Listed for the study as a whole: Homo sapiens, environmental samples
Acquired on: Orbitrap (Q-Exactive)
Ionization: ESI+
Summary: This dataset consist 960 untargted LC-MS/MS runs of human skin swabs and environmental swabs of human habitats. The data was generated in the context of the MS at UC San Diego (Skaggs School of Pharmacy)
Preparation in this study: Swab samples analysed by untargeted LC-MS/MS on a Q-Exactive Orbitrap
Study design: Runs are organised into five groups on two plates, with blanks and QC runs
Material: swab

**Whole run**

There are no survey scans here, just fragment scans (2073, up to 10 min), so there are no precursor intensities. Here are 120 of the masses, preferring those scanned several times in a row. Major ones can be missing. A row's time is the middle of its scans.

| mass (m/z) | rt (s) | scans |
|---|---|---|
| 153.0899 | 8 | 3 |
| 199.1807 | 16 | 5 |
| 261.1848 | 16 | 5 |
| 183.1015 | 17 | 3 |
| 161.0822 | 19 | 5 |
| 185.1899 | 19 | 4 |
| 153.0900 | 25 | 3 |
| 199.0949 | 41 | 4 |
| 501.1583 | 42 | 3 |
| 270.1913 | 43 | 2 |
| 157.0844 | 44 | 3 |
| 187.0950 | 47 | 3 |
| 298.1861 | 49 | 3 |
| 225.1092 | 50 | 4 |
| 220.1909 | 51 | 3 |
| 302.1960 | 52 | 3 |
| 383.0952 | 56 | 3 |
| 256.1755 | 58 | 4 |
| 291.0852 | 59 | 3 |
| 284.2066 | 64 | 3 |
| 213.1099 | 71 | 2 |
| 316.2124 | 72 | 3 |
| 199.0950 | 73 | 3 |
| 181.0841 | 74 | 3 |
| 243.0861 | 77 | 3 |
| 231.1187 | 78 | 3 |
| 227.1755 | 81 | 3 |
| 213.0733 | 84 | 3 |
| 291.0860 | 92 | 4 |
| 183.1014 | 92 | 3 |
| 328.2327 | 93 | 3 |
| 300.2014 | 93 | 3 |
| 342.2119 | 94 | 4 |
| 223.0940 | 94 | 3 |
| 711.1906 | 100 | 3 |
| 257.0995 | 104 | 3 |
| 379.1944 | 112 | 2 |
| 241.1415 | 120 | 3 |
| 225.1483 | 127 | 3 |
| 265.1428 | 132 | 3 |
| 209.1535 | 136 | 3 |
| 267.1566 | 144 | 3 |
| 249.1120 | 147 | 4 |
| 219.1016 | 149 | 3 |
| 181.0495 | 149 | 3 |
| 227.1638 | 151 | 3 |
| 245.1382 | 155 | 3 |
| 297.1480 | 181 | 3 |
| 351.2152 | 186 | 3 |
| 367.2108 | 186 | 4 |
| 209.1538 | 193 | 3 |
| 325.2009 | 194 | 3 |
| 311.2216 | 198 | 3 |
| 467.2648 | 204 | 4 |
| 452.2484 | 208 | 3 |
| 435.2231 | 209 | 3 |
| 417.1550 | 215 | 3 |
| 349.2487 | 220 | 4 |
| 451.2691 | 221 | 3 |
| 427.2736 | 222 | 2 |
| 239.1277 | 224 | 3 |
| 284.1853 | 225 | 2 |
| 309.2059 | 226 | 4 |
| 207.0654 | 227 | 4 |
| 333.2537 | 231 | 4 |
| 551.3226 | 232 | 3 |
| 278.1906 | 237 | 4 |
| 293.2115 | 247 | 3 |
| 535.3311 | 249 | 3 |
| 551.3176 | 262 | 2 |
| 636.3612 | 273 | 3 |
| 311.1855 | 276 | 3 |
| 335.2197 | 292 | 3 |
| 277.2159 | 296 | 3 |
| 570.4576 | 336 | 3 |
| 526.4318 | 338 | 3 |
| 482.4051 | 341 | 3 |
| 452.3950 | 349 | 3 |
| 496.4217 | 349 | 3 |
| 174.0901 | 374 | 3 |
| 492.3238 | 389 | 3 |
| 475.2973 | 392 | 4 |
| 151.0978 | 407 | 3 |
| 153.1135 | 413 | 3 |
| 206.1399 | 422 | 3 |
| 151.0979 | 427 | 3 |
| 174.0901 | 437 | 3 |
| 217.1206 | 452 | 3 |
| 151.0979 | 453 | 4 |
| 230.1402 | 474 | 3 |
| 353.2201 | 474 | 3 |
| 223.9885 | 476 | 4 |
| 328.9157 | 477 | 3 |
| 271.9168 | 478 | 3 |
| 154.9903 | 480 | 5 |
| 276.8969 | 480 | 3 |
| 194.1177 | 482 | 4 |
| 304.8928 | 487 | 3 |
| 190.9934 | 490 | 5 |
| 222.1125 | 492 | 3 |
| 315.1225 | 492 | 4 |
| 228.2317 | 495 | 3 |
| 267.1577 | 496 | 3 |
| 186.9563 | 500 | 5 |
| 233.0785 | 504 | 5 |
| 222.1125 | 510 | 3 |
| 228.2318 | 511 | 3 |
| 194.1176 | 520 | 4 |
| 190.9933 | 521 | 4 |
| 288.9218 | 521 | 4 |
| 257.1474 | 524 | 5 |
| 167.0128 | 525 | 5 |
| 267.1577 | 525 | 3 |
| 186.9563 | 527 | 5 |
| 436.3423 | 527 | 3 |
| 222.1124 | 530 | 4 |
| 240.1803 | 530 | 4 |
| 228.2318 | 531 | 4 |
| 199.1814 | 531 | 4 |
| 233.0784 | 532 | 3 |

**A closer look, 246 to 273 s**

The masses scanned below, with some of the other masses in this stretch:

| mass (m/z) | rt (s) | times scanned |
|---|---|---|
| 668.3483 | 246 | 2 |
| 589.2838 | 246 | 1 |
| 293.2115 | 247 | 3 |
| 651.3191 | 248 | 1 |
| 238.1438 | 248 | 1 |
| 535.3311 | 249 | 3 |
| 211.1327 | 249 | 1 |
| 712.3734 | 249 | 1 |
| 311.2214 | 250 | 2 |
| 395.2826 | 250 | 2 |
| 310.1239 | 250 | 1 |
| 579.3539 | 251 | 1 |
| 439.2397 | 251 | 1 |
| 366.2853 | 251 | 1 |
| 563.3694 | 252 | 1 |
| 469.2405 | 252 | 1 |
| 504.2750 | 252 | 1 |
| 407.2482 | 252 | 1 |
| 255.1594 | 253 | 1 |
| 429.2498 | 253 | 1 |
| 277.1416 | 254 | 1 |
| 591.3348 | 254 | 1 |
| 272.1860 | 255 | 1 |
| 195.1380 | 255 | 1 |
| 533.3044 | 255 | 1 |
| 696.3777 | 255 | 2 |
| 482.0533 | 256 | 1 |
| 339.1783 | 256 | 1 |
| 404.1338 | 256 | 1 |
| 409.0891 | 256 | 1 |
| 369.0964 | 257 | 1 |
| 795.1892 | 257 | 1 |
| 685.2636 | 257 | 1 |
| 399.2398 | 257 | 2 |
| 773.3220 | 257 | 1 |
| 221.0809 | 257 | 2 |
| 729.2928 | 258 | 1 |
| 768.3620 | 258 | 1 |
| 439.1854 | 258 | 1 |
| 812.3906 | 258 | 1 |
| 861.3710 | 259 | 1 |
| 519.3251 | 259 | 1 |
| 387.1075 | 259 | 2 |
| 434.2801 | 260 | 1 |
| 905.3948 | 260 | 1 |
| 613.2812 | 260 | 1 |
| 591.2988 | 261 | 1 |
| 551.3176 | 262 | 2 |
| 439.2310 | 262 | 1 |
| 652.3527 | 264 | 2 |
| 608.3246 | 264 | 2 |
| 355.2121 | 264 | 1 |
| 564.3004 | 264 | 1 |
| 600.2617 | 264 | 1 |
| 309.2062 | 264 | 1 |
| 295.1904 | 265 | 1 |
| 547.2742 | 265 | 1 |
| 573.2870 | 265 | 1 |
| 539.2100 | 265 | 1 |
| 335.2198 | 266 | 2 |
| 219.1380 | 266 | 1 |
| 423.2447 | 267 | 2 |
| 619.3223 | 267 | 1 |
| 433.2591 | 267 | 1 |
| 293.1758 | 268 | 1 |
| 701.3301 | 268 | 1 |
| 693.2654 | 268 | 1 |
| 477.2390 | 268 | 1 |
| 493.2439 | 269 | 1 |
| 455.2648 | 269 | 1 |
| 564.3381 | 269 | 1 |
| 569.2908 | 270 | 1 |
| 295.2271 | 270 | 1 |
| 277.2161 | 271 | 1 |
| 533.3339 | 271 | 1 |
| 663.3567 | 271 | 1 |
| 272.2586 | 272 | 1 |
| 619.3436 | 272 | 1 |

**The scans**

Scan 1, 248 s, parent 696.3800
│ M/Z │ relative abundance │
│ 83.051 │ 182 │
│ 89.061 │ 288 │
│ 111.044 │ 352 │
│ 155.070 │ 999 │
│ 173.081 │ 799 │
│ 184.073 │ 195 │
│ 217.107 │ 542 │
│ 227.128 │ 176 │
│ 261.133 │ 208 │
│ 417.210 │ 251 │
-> Small ions: 111.044 C6H7O2+. No formula scored well. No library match.

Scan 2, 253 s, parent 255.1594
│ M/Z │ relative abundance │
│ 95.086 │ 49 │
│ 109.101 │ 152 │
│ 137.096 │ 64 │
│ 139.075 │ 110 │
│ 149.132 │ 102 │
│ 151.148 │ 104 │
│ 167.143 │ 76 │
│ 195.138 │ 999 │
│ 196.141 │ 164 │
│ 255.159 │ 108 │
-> Composition C14H23O4+; not identified further.
Peaks:
255.159 = C14H23O4+ (precursor)
195.138 = C12H19O2+
167.143 = C11H19O+
151.148 = C11H19+
149.132 = C11H17+
139.075 = C8H11O2+
137.096 = C9H13O+
109.101 = C8H13+
95.086 = C7H11+

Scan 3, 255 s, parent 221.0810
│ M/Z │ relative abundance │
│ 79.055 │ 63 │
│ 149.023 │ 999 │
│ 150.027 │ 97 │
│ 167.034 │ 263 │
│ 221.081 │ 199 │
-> Composition C12H13O4+; not identified further.
Peaks:
221.081 = C12H13O4+ (precursor)
167.034 = C8H7O4+
149.023 = C8H5O3+
79.055 = C6H7+

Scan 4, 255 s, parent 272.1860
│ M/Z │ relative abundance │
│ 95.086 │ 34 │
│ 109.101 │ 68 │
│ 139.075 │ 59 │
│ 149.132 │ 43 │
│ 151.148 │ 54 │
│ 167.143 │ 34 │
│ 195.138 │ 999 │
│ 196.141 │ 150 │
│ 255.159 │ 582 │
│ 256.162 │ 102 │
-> Composition C14H26NO4+; not identified further.
Peaks:
255.159 = C14H23O4+
195.138 = C12H19O2+
151.148 = C11H19+
149.132 = C11H17+
139.075 = C8H11O2+
109.101 = C8H13+

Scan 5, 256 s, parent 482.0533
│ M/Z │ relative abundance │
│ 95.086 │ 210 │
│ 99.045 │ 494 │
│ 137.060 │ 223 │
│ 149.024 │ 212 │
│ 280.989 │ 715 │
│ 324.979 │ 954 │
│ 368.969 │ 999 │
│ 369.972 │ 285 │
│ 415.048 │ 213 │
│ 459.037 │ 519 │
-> Small ions: 99.045 C5H7O2+, 95.086 C7H11+. No formula scored well. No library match.

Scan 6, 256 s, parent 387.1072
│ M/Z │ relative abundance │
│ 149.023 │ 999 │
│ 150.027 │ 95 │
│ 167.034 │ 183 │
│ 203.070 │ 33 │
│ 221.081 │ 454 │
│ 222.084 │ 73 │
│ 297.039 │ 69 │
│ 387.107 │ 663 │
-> Composition C20H19O8+; not identified further. Another ion of the same compound would help confirm this.
Peaks:
387.107 = C20H19O8+ (precursor)
297.039 = C16H9O6+
221.081 = C12H13O4+
167.034 = C8H7O4+
149.023 = C8H5O3+

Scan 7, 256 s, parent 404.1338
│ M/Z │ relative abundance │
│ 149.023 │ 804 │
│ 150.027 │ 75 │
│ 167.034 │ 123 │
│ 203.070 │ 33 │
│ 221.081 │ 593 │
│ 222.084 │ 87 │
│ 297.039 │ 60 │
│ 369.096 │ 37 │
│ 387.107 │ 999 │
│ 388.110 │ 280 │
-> Composition C20H22NO8+; not identified further.
Peaks:
387.107 = C20H19O8+
221.081 = C12H13O4+
167.034 = C8H7O4+
149.023 = C8H5O3+

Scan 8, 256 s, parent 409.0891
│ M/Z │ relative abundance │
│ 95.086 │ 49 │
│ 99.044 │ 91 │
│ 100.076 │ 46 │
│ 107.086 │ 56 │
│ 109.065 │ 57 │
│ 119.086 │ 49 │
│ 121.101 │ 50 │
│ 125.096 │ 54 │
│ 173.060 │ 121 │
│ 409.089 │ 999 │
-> Composition C20H18NaO8+; not identified further. Another ion of the same compound would help confirm this.

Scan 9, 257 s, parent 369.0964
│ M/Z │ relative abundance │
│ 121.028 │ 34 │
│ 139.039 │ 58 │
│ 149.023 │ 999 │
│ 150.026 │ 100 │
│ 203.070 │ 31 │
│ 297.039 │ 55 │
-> The ion is best explained as C20H17O7+.
Peaks:
297.039 = C16H9O6+
149.023 = C8H5O3+
139.039 = C7H7O3+

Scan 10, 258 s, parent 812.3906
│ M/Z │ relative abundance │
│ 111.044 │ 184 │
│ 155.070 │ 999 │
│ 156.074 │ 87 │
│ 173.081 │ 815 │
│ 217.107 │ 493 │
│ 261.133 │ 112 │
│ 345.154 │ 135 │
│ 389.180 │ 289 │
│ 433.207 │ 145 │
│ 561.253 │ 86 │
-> Small ions: 111.044 C6H7O2+. No formula scored well. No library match.

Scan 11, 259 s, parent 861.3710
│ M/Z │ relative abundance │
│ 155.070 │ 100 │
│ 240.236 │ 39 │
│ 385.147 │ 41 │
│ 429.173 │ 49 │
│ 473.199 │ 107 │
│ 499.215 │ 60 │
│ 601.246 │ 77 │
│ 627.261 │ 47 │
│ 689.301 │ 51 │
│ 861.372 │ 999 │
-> No formula scored well. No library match.

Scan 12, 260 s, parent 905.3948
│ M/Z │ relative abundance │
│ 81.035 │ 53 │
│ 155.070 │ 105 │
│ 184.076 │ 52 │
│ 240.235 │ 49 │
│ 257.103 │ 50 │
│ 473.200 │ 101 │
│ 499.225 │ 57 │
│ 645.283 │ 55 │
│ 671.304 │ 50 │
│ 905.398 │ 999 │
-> No formula scored well. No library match.

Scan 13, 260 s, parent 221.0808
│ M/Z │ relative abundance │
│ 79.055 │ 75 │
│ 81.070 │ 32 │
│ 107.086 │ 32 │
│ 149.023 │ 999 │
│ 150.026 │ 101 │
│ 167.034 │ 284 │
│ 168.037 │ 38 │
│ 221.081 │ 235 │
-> Composition C12H13O4+; not identified further.
Peaks:
221.081 = C12H13O4+ (precursor)
167.034 = C8H7O4+
149.023 = C8H5O3+
79.055 = C6H7+

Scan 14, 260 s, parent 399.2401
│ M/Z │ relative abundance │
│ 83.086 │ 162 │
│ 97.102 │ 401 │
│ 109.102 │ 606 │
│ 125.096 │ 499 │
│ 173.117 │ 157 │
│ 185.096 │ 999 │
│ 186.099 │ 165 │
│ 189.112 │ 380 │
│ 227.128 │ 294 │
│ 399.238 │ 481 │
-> Small ions: 125.096 C8H13O+, 109.102 C8H13+, 97.102 C7H13+, 83.086 C6H11+. No formula scored well. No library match.

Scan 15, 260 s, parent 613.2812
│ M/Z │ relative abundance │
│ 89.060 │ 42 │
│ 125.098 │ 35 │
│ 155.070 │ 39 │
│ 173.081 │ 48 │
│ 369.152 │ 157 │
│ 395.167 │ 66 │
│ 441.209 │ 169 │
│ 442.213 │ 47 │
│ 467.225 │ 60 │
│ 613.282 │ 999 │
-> Ion C28H46NaO13+, likely [M+Na]+ of C28H46O13; structure open. This scan alone may not settle the call.
Peaks:
613.282 = C28H46NaO13+ (precursor)
467.225 = C22H36NaO9+
441.209 = C20H34NaO9+
395.167 = C18H28NaO8+
369.152 = C16H26NaO8+
173.081 = C8H13O4+
155.070 = C8H11O3+
89.060 = C4H9O2+

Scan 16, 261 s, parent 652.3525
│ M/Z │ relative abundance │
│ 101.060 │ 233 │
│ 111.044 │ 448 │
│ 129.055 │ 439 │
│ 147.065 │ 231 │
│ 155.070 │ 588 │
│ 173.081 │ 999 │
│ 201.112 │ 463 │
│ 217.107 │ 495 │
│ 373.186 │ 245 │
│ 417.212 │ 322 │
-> Ion C30H54NO14+, likely [M+NH4]+ of C30H50O14; structure open.
Peaks:
417.212 = C20H33O9+
373.186 = C18H29O8+
217.107 = C10H17O5+
201.112 = C10H17O4+
173.081 = C8H13O4+
155.070 = C8H11O3+
147.065 = C6H11O4+
129.055 = C6H9O3+
111.044 = C6H7O2+
101.060 = C5H9O2+

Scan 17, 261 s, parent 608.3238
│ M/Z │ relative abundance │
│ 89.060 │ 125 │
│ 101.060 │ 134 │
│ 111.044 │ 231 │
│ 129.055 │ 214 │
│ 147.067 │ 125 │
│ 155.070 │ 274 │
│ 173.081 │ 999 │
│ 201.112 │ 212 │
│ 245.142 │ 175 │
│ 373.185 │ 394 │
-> Elutes with scan 15, and together they fit one molecule, C28H46O13, as [M+Na]+ there and [M+NH4]+ here. So this ion is probably C28H50NO13+.
Chance of each structure for C28H46O13 [M+NH4]+:
19% O=C(O)CCCCC(=O)OCCCCOC(=O)CCCCC(=O)OCCCCOC(=O)CCCCC(=O)OCCO (in silico)
81% none of these
Peaks:
373.185 = C18H29O8+
245.142 = C15H19NO2+•
201.112 = C10H17O4+
173.081 = C8H13O4+
155.070 = C8H11O3+
129.055 = C6H9O3+
111.044 = C6H7O2+
101.060 = C5H9O2+
89.060 = C4H9O2+

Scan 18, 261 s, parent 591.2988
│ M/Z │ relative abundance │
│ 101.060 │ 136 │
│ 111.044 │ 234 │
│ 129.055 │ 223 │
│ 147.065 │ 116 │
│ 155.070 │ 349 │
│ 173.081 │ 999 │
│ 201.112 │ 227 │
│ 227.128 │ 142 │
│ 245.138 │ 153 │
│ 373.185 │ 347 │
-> Elutes with scan 15, and the two masses fit one molecule, C28H46O13, as [M+Na]+ there and [M+H]+ here. That would make the ion C28H47O13+.
Peaks:
373.185 = C18H29O8+
245.138 = C12H21O5+
227.128 = C12H19O4+
201.112 = C10H17O4+
173.081 = C8H13O4+
155.070 = C8H11O3+
147.065 = C6H11O4+
129.055 = C6H9O3+
111.044 = C6H7O2+
101.060 = C5H9O2+

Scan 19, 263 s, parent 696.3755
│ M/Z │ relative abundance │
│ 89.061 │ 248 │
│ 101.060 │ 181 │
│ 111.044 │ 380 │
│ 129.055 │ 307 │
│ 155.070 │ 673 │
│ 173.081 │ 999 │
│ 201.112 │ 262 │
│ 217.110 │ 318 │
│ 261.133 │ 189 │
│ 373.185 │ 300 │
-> Small ions: 129.055 C6H9O3+, 111.044 C6H7O2+, 101.060 C5H9O2+. Formula candidates: C39H54NO10+ 0.18. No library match.

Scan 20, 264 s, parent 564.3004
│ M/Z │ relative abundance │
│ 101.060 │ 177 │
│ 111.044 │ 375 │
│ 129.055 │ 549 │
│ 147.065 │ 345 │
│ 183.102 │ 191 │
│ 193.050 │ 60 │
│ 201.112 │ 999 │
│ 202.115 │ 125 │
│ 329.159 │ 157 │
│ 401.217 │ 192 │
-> Ion C26H46NO12+, likely [M+NH4]+ of C26H42O12; structure open.
Chance of each structure for C26H42O12 [M+NH4]+:
18% O=C(O)CCCCC(=O)OCCCCOC(=O)CCCCC(=O)OCCCCOC(=O)CCCCC(=O)O (in silico)
82% none of these
Peaks:
401.217 = C20H33O8+
329.159 = C16H25O7+
201.112 = C10H17O4+
193.050 = C10H9O4+
183.102 = C10H15O3+
147.065 = C6H11O4+
129.055 = C6H9O3+
111.044 = C6H7O2+
101.060 = C5H9O2+

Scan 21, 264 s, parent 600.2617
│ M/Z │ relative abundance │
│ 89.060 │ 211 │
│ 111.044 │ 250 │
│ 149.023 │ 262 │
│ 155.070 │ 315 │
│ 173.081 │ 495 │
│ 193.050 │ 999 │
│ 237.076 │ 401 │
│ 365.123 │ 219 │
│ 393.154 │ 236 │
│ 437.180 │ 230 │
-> Tentative composition C28H42NO13+. The call may need more than this one scan.
Chance of each structure for C28H38O13 [M+NH4]+:
30% Lyoniresinol 9'-glucoside, COc1cc(C2c3c(cc(OC)c(O)c3OC)CC(CO)C2COC2OC(CO)C(O)C(O)C2O)cc(OC)c1O
3% Lyoniresinol 9-glucoside, COc1cc(C2c3c(cc(OC)c(O)c3OC)CC(COC3OC(CO)C(O)C(O)C3O)C2CO)cc(OC)c1O
67% none of these
Peaks:
437.180 = C22H29O9+
393.154 = C20H25O8+
365.123 = C18H21O8+
237.076 = C12H13O5+
193.050 = C10H9O4+
173.081 = C8H13O4+
155.070 = C8H11O3+
149.023 = C8H5O3+
111.044 = C6H7O2+
89.060 = C4H9O2+

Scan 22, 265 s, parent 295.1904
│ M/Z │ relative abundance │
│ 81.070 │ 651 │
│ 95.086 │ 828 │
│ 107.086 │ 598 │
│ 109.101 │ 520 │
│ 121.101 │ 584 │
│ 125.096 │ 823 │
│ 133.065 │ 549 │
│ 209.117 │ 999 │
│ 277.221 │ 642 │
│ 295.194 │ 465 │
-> Ion C17H27O4+, likely [M+H]+ of C17H26O4; structure open.
Peaks:
295.194 = C17H27O4+ (precursor)
209.117 = C12H17O3+
133.065 = C9H9O+
125.096 = C8H13O+
121.101 = C9H13+
109.101 = C8H13+
107.086 = C8H11+
95.086 = C7H11+
81.070 = C6H9+

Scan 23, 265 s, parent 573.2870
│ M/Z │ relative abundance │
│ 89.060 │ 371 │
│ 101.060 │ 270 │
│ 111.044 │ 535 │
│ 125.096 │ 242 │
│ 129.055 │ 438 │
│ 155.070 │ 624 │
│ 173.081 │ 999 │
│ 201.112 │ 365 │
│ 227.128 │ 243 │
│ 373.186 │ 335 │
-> Small ions: 129.055 C6H9O3+, 125.096 C8H13O+, 111.044 C6H7O2+, 101.060 C5H9O2+, 89.060 C4H9O2+. Possible markers: 89.060 (polyethylene glycol unit). No formula scored well. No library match.

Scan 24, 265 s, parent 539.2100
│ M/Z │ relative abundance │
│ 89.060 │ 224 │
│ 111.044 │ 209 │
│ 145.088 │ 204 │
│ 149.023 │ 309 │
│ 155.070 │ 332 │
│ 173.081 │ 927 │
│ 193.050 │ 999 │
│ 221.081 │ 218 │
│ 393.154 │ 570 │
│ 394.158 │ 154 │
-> Losses from the precursor: C6H10O4 to 393.154. Small ions: 111.044 C6H7O2+, 89.060 C4H9O2+. Possible markers: 89.060 (polyethylene glycol unit). Formula candidates: C21H35N2O14+ 0.24. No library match.

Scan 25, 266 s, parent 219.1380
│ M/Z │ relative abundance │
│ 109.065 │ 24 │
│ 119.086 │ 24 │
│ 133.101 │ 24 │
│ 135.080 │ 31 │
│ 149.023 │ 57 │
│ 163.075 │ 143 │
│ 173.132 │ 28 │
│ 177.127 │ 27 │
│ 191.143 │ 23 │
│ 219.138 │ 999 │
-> Composition C14H19O2+; not identified further.
Peaks:
219.138 = C14H19O2+ (precursor)
191.143 = C13H19O+
177.127 = C12H17O+
173.132 = C13H17+
163.075 = C10H11O2+
135.080 = C9H11O+
119.086 = C9H11+
109.065 = C7H9O+

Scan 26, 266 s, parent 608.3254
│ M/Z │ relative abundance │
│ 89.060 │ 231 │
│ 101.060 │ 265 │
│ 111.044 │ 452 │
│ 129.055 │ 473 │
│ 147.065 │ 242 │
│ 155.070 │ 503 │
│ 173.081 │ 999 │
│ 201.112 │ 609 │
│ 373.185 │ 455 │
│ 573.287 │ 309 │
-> Appears at about the same time as scan 15, and the two masses fit one molecule, C28H46O13, as [M+Na]+ there and [M+NH4]+ here. That would make the ion C28H50NO13+.
Chance of each structure for C28H46O13 [M+NH4]+:
19% O=C(O)CCCCC(=O)OCCCCOC(=O)CCCCC(=O)OCCCCOC(=O)CCCCC(=O)OCCO (in silico)
81% none of these
Peaks:
373.185 = C18H29O8+
201.112 = C10H17O4+
173.081 = C8H13O4+
155.070 = C8H11O3+
147.065 = C6H11O4+
129.055 = C6H9O3+
111.044 = C6H7O2+
101.060 = C5H9O2+
89.060 = C4H9O2+

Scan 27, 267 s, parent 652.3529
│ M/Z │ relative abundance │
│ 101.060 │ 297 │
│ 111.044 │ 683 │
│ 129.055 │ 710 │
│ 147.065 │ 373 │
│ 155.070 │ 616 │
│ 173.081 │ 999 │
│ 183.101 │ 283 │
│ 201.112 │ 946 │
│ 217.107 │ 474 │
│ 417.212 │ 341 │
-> Ion C30H54NO14+, likely [M+NH4]+ of C30H50O14; structure open.
Peaks:
417.212 = C20H33O9+
217.107 = C10H17O5+
201.112 = C10H17O4+
183.101 = C10H15O3+
173.081 = C8H13O4+
155.070 = C8H11O3+
147.065 = C6H11O4+
129.055 = C6H9O3+
111.044 = C6H7O2+
101.060 = C5H9O2+

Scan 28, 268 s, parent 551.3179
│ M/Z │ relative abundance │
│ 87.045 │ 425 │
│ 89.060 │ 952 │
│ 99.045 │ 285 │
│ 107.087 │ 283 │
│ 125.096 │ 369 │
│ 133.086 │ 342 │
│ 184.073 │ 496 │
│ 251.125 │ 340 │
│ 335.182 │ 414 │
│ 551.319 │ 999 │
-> Small ions: 125.096 C8H13O+, 99.045 C5H7O2+, 89.060 C4H9O2+, 87.045 C4H7O2+. Possible markers: 89.060 (polyethylene glycol unit). No formula scored well. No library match.

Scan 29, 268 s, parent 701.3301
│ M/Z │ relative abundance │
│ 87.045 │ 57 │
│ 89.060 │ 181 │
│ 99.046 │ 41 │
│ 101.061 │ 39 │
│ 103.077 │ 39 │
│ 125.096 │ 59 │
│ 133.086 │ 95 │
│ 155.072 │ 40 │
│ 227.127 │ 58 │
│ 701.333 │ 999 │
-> Small ions: 125.096 C8H13O+, 89.060 C4H9O2+, 87.045 C4H7O2+. Possible markers: 89.060 (polyethylene glycol unit). No formula scored well. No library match.

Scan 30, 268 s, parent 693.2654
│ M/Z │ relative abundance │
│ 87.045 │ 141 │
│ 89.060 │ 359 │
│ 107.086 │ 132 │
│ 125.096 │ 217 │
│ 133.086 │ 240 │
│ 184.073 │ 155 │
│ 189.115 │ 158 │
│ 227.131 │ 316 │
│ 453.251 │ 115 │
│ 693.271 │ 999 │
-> Small ions: 125.096 C8H13O+, 107.086 C8H11+, 89.060 C4H9O2+, 87.045 C4H7O2+. Possible markers: 89.060 (polyethylene glycol unit). No formula scored well. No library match.

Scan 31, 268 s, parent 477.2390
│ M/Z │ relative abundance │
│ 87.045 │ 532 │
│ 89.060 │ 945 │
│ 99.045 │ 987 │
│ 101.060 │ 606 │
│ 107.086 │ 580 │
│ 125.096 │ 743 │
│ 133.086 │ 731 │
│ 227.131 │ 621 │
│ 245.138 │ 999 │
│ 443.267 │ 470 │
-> Small ions: 125.096 C8H13O+, 107.086 C8H11+, 101.060 C5H9O2+, 99.045 C5H7O2+, 89.060 C4H9O2+, 87.045 C4H7O2+. Possible markers: 89.060 (polyethylene glycol unit). No formula scored well. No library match.

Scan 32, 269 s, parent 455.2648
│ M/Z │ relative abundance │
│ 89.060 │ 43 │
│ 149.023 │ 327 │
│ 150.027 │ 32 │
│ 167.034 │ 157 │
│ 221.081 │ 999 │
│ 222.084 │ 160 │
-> Tentative composition C24H39O8+. This scan alone may not settle the call.
Peaks:
221.081 = C12H13O4+
167.034 = C8H7O4+
149.023 = C8H5O3+
89.060 = C4H9O2+

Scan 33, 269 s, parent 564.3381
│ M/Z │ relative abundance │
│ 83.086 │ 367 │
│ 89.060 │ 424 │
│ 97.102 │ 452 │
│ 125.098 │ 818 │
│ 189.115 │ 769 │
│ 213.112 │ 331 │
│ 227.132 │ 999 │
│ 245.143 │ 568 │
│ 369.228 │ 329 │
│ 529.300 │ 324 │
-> Composition C27H50NO11+; not identified further.
Peaks:
529.300 = C27H45O10+
369.228 = C20H33O6+
227.132 = C15H17NO+•
213.112 = C11H17O4+
189.115 = C12H15NO+•
97.102 = C7H13+
89.060 = C4H9O2+
83.086 = C6H11+

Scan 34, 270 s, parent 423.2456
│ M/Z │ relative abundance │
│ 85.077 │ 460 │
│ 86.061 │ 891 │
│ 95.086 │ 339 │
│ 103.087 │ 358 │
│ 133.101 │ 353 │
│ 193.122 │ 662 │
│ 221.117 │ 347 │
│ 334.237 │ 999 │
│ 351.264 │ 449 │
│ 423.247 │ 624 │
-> Small ions: 103.087 C4H11N2O+, 95.086 C7H11+, 86.061 C4H8NO+, 85.077 C4H9N2+. No formula scored well. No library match.

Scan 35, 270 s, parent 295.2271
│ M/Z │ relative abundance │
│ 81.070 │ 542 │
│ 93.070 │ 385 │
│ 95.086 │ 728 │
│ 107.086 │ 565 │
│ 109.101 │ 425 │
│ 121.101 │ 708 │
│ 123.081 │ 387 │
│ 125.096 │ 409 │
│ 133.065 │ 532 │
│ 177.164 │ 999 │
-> Ion C18H31O3+, likely [M+H]+ of C18H30O3; structure open.
Peaks:
177.164 = C13H21+
133.065 = C9H9O+
125.096 = C8H13O+
123.081 = C8H11O+
121.101 = C9H13+
109.101 = C8H13+
107.086 = C8H11+
95.086 = C7H11+
93.070 = C7H9+
81.070 = C6H9+

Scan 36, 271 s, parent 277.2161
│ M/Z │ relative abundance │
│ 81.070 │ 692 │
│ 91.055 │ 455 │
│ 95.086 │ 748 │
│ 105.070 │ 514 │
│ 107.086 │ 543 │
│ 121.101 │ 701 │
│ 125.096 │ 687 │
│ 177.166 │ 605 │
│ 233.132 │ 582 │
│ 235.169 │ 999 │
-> Elutes with scan 35, and together they fit one molecule, C18H30O3, as [M+H]+ there and [M+H-H2O]+ here. That would make the ion C18H29O2+.
Peaks:
235.169 = C15H23O2+
125.096 = C8H13O+
121.101 = C9H13+
107.086 = C8H11+
105.070 = C8H9+
95.086 = C7H11+
91.055 = C7H7+
81.070 = C6H9+

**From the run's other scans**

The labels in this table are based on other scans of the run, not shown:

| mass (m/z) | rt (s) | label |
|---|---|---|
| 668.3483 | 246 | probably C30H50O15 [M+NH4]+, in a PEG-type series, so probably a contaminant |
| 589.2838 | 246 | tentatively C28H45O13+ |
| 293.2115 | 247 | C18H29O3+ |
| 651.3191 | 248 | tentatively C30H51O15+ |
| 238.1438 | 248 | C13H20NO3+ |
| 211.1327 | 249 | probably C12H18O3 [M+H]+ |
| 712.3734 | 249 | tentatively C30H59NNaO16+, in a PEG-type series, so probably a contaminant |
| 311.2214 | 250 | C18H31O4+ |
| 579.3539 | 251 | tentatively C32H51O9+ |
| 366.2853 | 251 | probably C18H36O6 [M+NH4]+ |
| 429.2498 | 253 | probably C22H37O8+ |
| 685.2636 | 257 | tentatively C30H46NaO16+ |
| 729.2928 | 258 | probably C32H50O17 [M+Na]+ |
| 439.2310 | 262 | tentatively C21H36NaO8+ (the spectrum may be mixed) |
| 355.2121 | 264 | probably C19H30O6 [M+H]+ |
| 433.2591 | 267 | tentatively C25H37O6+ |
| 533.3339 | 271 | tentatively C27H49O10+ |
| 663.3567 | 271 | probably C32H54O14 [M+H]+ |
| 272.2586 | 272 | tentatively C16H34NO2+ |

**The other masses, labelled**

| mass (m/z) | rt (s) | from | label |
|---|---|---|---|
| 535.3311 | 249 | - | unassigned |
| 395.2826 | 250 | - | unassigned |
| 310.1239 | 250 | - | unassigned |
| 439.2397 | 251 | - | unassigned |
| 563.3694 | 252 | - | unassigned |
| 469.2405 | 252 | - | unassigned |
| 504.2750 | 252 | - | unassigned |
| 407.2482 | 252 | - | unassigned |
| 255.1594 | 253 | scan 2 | C14H23O4+ |
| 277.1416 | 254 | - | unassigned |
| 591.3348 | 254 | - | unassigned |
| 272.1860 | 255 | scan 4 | C14H26NO4+ |
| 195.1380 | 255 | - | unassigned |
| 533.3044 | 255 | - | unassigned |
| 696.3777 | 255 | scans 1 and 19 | unassigned |
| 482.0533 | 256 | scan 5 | unassigned |
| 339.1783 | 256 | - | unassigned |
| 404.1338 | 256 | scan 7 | C20H22NO8+ |
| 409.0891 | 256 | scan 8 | probably C20H18NaO8+ |
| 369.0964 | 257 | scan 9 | C20H17O7+ |
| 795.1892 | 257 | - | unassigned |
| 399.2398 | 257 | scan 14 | unassigned |
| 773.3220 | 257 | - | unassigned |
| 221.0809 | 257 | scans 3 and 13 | C12H13O4+ |
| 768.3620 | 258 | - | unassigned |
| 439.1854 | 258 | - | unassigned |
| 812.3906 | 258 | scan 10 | unassigned |
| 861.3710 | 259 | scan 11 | unassigned |
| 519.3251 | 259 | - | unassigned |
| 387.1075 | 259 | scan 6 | probably C20H19O8+ |
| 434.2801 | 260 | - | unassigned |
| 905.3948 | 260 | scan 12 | unassigned |
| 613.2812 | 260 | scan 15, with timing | probably [M+Na]+ of the molecule that gives 591.2988 (C28H46O13) |
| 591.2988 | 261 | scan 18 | probably C28H46O13 [M+H]+ |
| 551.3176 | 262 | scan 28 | unassigned |
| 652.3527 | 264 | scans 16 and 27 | probably C30H50O14 [M+NH4]+ |
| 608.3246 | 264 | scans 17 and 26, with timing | probably [M+NH4]+ of the molecule that gives 591.2988 (C28H46O13) |
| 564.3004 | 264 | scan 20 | probably C26H42O12 [M+NH4]+ |
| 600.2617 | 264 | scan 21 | tentatively C28H42NO13+ |
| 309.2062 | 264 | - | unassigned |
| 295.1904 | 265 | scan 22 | probably C17H26O4 [M+H]+ |
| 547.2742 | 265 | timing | probably [M+H]+ of the molecule that gives 564.3004 (C26H42O12) |
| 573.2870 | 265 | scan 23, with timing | probably [M+H-H2O]+ of the molecule that gives 591.2988 (C28H46O13) |
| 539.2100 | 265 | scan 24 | unassigned |
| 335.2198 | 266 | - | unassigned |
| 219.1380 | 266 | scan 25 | C14H19O2+ |
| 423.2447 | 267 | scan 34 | unassigned |
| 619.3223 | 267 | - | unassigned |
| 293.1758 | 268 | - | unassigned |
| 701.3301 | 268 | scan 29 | unassigned |
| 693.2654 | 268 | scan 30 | unassigned |
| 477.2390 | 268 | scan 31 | unassigned |
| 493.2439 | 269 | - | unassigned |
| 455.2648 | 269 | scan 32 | tentatively C24H39O8+ |
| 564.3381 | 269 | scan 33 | C27H50NO11+ |
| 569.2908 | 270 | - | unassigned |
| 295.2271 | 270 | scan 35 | probably C18H30O3 [M+H]+ |
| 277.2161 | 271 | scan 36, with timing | probably [M+H-H2O]+ of the molecule that gives 295.2271 (C18H30O3) |
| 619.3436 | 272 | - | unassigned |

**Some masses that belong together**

- At 261 s, 4 masses probably come from one molecule, C28H46O13: 591.2988 [M+H]+, 613.2812 [M+Na]+, 608.3246 [M+NH4]+ and 573.2870 [M+H-H2O]+.
- At 264 s, 2 masses probably come from one molecule, C26H42O12: 564.3004 [M+NH4]+ and 547.2742 [M+H]+.
- At 270 s, 2 masses probably come from one molecule, C18H30O3: 295.2271 [M+H]+ and 277.2161 [M+H-H2O]+.